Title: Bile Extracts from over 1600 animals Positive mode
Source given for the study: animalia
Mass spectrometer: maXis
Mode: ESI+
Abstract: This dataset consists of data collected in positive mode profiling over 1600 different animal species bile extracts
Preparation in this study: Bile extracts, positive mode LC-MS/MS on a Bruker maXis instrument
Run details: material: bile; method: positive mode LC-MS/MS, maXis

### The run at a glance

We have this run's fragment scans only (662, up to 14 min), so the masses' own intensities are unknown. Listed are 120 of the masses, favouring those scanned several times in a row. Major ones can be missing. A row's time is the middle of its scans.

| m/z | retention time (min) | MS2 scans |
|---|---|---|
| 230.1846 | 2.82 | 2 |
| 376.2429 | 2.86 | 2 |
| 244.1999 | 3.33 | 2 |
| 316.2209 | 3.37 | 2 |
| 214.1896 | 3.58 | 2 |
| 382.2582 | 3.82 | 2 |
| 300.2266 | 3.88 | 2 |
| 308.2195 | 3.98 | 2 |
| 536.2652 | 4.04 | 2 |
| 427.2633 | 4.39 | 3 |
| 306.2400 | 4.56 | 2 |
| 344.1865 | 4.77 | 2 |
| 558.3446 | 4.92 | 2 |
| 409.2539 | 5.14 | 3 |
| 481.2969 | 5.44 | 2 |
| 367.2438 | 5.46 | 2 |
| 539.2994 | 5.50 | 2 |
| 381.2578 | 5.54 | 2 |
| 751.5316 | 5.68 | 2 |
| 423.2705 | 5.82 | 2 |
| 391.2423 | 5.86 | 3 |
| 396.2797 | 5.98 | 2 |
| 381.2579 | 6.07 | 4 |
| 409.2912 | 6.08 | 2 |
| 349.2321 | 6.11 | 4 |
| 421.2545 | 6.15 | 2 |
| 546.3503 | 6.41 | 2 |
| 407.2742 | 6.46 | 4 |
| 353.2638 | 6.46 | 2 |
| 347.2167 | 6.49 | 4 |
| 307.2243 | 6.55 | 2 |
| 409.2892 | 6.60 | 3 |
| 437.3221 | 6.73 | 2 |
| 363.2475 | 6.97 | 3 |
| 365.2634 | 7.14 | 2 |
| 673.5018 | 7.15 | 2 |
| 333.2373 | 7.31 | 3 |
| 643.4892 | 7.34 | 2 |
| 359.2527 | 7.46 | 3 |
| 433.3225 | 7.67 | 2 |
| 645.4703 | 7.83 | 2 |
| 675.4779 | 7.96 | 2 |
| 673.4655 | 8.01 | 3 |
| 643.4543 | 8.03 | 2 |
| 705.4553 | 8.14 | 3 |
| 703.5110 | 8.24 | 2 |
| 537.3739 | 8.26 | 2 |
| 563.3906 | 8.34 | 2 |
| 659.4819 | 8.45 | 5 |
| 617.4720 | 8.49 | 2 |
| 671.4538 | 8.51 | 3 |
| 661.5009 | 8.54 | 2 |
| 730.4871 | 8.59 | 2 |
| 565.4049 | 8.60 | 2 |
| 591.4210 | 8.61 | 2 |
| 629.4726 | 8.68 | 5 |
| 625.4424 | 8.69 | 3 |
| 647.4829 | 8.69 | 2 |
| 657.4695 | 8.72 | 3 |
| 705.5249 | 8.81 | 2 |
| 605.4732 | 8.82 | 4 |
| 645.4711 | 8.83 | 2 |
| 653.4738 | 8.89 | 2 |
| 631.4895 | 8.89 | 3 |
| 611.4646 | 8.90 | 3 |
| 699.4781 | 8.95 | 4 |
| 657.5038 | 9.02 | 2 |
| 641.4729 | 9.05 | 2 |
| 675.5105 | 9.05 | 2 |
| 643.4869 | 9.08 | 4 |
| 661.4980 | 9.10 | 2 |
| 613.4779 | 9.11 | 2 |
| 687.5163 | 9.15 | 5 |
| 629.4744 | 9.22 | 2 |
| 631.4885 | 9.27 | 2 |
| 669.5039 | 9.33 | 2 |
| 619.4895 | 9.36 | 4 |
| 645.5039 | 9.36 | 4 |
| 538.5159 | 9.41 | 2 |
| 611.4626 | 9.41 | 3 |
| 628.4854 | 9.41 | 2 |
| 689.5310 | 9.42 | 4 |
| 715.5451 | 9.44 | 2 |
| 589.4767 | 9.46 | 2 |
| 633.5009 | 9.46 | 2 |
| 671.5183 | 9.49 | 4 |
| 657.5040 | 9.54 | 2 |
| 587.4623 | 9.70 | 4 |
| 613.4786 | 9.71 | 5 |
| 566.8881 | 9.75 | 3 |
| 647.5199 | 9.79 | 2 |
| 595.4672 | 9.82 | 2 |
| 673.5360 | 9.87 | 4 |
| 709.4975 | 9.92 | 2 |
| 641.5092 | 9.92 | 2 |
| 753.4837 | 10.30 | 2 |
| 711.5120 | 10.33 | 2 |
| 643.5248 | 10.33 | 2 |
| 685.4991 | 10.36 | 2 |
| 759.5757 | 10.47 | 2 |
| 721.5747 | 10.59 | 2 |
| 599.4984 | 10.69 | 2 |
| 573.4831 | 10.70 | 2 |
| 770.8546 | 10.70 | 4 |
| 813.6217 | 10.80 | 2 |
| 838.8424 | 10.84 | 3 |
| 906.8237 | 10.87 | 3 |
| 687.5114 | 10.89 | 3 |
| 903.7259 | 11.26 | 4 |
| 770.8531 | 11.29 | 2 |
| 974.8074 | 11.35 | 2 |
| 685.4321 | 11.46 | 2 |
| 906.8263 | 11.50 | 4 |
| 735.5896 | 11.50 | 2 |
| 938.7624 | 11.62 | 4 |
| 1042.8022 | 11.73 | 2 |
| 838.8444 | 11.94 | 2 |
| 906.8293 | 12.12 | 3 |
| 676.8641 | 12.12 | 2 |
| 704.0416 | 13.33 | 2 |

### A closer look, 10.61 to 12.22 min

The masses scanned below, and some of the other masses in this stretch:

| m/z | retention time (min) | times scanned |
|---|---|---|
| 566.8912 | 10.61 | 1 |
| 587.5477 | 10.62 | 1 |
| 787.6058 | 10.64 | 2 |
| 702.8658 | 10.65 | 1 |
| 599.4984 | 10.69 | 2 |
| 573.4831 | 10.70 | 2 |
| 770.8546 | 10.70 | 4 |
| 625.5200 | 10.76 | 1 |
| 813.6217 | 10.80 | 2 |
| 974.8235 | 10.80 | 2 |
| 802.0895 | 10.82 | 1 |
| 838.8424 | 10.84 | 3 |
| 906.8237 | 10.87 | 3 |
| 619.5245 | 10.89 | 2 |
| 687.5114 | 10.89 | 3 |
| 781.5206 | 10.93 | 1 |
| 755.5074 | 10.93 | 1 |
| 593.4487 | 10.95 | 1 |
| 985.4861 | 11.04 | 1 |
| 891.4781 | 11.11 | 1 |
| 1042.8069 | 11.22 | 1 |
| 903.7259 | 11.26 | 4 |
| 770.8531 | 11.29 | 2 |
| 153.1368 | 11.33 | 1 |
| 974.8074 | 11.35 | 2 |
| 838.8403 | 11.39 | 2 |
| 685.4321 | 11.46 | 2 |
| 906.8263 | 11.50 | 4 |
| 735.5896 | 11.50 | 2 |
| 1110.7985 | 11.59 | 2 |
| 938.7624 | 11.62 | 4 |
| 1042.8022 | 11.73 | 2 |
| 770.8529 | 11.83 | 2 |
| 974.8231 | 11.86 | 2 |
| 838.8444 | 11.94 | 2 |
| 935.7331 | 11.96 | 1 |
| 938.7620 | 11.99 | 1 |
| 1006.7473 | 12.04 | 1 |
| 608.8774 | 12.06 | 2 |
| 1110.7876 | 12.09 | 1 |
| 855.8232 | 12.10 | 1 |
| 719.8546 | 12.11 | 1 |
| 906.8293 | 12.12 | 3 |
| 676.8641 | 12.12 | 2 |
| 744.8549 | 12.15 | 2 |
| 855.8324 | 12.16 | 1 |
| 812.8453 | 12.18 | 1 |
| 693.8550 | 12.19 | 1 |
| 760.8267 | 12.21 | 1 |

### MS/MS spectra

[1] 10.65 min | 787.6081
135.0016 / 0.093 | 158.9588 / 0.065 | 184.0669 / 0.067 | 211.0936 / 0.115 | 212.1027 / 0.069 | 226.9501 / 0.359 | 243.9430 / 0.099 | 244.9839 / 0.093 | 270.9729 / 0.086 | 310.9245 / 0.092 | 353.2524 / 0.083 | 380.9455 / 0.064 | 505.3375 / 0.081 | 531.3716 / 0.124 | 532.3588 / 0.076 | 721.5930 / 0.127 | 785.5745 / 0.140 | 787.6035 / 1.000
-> Tentative composition C44H85NO8P+. The selected precursor is its M+1 isotope peak.

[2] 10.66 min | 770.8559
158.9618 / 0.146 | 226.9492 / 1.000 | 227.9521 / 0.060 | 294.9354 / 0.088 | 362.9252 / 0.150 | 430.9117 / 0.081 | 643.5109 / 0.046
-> Likely salt cluster ion.

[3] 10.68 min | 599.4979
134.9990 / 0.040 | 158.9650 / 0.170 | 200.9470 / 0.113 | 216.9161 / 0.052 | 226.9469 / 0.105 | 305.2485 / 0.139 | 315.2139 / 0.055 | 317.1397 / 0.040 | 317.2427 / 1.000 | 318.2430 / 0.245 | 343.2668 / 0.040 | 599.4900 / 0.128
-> C37H68NaO4+; most likely C37H68O4 as [M+Na]+. No structure assigned. A better scan would help confirm this.
Peaks:
m/z 305.2485 C20H33O2+
m/z 317.2427 C19H34NaO2+
Possible structures for C37H68O4 [M+Na]+ (probability):
8-[(Z)-octadec-9-enoyl]oxynonadec-9-enoic acid, CCCCCCCCC=CCCCCCCCC(=O)OC(C=CCCCCCCCCC)CCCCCCC(=O)O 0.16
methyl (Z,12R)-12-[(Z)-octadec-9-enoyl]oxyoctadec-9-enoate, CCCCCCCCC=CCCCCCCCC(=O)OC(CC=CCCCCCCCC(=O)OC)CCCCCC 0.07
9-[(9Z,12Z)-nonadeca-9,12-dienoyl]oxyoctadecanoic acid, CCCCCCC=CCC=CCCCCCCCC(=O)OC(CCCCCCCCC)CCCCCCCC(=O)O 0.04
something else 0.73

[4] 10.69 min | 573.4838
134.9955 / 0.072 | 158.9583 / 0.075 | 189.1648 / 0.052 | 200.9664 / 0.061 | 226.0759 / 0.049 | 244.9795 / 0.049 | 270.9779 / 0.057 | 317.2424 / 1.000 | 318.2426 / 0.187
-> Formula candidates: C32H65N2O6+, score 0.09.

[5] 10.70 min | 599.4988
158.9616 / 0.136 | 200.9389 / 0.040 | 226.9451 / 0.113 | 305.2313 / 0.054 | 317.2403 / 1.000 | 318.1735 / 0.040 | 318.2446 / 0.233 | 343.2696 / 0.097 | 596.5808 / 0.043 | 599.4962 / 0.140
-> Formula candidates: C34H67N2O6+, score 0.15.

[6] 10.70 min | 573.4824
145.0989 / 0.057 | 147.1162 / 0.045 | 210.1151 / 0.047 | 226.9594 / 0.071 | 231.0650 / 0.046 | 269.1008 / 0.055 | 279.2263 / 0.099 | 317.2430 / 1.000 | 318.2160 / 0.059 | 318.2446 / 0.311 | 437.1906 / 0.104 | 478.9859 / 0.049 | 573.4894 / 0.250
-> Tentative composition C35H66NaO4+.
Peaks:
m/z 147.1162 C11H15+
m/z 279.2263 C16H32NaO2+
m/z 317.2430 C19H34NaO2+
m/z 573.4894 C35H66NaO4+ precursor
Possible structures for C35H66O4 [M+Na]+ (probability):
C=CCCCCCCCC(OC(=O)CCCCCCCCCCCCCCC)C1CC(O)C(CCCCC)O1 0.06
C=CCCCCCCCC(O)C1CC(OC(=O)CCCCCCCCCCCCCCC)C(CCCCC)O1 0.04
something else 0.90

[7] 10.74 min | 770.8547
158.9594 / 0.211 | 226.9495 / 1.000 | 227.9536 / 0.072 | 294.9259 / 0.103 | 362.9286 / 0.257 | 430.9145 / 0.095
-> Likely salt cluster ion. A better scan would help confirm this.

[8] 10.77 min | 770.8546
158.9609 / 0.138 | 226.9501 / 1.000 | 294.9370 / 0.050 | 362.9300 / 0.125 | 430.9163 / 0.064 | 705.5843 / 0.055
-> Likely salt cluster ion. A better scan would help confirm this.

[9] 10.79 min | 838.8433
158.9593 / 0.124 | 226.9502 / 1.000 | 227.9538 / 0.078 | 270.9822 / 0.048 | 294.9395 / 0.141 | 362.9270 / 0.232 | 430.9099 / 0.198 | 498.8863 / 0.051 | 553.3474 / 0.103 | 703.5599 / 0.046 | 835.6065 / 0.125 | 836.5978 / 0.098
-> Likely salt cluster ion.

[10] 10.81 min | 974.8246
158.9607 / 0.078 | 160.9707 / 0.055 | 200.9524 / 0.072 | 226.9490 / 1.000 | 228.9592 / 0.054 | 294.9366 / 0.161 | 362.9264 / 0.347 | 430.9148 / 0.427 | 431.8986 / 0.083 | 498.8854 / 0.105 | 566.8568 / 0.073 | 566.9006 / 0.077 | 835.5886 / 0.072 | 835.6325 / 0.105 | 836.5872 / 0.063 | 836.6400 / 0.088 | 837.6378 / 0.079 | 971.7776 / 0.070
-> Tentative composition C63H108NO6+. A better scan would help confirm this. Some main peaks are unassigned, so the spectrum may be mixed.

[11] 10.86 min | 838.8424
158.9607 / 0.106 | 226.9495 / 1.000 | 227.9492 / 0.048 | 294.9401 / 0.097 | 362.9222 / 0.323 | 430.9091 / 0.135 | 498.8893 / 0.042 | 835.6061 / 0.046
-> Likely salt cluster ion.

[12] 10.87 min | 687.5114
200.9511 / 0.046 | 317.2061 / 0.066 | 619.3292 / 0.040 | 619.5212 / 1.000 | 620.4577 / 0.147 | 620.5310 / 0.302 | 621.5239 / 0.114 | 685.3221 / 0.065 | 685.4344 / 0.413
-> Likely inorganic or metal-containing ion.

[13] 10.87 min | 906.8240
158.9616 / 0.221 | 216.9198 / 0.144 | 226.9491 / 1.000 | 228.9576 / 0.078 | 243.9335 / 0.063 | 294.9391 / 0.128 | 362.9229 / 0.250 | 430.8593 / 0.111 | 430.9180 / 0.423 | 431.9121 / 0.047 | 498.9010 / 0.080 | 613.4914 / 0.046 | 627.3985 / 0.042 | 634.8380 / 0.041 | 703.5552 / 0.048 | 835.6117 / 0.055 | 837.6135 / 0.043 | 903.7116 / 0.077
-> Likely salt cluster ion.

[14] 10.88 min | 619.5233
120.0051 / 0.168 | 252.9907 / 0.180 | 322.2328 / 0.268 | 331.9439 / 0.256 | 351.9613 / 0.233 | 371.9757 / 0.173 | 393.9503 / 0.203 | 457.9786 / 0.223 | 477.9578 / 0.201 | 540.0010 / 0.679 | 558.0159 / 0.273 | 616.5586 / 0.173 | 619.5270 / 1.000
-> Tentative composition C39H71O5+. This ion alone may not settle the call. Some main peaks are unassigned, so the spectrum may be mixed.

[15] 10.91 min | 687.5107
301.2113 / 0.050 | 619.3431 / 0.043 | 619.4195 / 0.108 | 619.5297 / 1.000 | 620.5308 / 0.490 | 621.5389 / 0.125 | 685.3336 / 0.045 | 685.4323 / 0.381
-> Likely inorganic or metal-containing ion.

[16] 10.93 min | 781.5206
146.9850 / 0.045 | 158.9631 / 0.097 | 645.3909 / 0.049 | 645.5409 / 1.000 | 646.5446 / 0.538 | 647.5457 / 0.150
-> Tentative composition C42H79KO8P+. This ion alone may not settle the call.
Peaks:
m/z 645.3909 C32H63KO8P+ (loss of C10H16)

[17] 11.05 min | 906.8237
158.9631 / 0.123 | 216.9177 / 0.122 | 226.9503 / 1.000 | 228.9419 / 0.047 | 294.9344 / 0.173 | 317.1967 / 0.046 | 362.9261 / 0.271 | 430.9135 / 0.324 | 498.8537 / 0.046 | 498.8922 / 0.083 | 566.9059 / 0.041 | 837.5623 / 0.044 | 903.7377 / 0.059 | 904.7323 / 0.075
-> Likely salt cluster ion.

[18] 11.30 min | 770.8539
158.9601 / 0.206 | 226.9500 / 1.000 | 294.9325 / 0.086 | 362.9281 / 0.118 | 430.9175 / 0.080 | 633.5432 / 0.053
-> Likely salt cluster ion.

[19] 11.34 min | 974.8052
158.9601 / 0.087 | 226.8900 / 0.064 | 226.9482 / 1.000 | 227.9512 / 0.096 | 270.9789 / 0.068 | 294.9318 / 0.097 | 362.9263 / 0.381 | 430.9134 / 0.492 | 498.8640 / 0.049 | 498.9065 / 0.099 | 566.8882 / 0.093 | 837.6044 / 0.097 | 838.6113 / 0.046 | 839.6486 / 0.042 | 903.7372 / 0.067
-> Tentative composition C63H108NO6+. A better scan would help confirm this. Some main peaks are unassigned, so the spectrum may be mixed.

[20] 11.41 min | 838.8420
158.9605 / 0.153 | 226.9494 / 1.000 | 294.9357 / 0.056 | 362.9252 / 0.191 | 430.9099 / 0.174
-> Likely salt cluster ion.

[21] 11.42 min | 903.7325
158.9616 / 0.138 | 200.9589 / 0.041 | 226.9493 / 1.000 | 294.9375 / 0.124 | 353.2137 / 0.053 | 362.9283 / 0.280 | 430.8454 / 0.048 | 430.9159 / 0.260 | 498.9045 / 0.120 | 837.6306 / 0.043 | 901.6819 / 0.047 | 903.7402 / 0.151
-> Tentative composition C57H100NaO6+. This ion alone may not settle the call. Some main peaks are unassigned, so the spectrum may be mixed.

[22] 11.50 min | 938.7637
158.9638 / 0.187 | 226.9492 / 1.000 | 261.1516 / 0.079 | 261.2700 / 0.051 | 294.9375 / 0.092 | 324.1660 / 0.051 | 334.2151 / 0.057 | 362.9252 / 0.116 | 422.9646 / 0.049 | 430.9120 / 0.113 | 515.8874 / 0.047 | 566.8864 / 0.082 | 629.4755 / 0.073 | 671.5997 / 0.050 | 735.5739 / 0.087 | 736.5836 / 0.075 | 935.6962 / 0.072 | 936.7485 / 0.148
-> Likely salt cluster ion: C10H17O27P2Na10K2+. A better scan would help confirm this.

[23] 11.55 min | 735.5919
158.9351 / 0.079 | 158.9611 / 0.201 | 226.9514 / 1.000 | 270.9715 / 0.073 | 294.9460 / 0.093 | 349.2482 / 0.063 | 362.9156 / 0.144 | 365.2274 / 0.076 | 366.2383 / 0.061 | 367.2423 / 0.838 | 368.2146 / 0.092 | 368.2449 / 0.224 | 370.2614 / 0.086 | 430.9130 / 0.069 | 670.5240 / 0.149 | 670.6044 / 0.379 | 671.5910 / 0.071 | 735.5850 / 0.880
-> Tentative composition C46H80NaO5+. A better scan would help confirm this.

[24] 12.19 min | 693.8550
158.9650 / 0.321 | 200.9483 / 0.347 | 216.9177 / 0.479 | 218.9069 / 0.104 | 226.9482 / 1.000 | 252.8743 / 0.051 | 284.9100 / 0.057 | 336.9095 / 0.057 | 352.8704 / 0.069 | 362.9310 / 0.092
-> Likely inorganic or metal-containing ion.

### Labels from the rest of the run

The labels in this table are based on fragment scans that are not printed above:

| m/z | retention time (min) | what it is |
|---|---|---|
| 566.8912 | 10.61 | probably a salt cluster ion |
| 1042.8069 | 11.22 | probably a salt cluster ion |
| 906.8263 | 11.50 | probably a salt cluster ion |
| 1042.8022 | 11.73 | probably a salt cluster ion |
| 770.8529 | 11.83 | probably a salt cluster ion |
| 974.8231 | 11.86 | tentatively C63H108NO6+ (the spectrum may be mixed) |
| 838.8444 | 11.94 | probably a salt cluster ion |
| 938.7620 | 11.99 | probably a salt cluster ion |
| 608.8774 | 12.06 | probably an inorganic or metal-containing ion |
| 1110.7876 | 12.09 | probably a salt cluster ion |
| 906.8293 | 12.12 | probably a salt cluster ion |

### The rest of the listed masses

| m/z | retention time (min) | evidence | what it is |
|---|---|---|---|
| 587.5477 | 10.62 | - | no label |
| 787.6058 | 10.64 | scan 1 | perhaps an isotope peak of C44H85NO8P+ |
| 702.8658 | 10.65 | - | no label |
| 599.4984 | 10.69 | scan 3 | probably C37H68O4 [M+Na]+ |
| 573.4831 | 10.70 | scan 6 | tentatively C35H66NaO4+ |
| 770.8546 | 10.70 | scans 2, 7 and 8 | probably a salt cluster ion |
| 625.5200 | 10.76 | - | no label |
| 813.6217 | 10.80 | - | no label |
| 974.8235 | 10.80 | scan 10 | tentatively C63H108NO6+ (the spectrum may be mixed) |
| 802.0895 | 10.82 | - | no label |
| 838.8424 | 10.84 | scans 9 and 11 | probably a salt cluster ion |
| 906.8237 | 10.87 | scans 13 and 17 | probably a salt cluster ion |
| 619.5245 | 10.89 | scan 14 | tentatively C39H71O5+ (the spectrum may be mixed) |
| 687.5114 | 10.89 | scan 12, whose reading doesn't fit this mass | no label |
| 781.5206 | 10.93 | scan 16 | tentatively C42H79KO8P+ |
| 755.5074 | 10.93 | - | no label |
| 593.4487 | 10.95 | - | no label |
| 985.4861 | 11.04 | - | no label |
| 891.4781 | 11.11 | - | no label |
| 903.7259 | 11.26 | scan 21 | tentatively C57H100NaO6+ (the spectrum may be mixed) |
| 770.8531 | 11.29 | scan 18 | probably a salt cluster ion |
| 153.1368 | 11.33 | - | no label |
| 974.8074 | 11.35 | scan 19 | tentatively C63H108NO6+ (the spectrum may be mixed) |
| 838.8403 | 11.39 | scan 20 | probably a salt cluster ion |
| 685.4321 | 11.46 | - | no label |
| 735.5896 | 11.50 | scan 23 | tentatively C46H80NaO5+ |
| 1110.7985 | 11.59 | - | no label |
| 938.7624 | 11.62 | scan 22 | probably a salt cluster ion |
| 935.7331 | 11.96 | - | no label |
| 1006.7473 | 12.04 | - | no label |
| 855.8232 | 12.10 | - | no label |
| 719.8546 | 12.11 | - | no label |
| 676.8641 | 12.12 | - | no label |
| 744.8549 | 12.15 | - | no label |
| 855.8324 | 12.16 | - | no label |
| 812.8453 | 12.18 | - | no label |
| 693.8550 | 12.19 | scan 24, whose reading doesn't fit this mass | no label |
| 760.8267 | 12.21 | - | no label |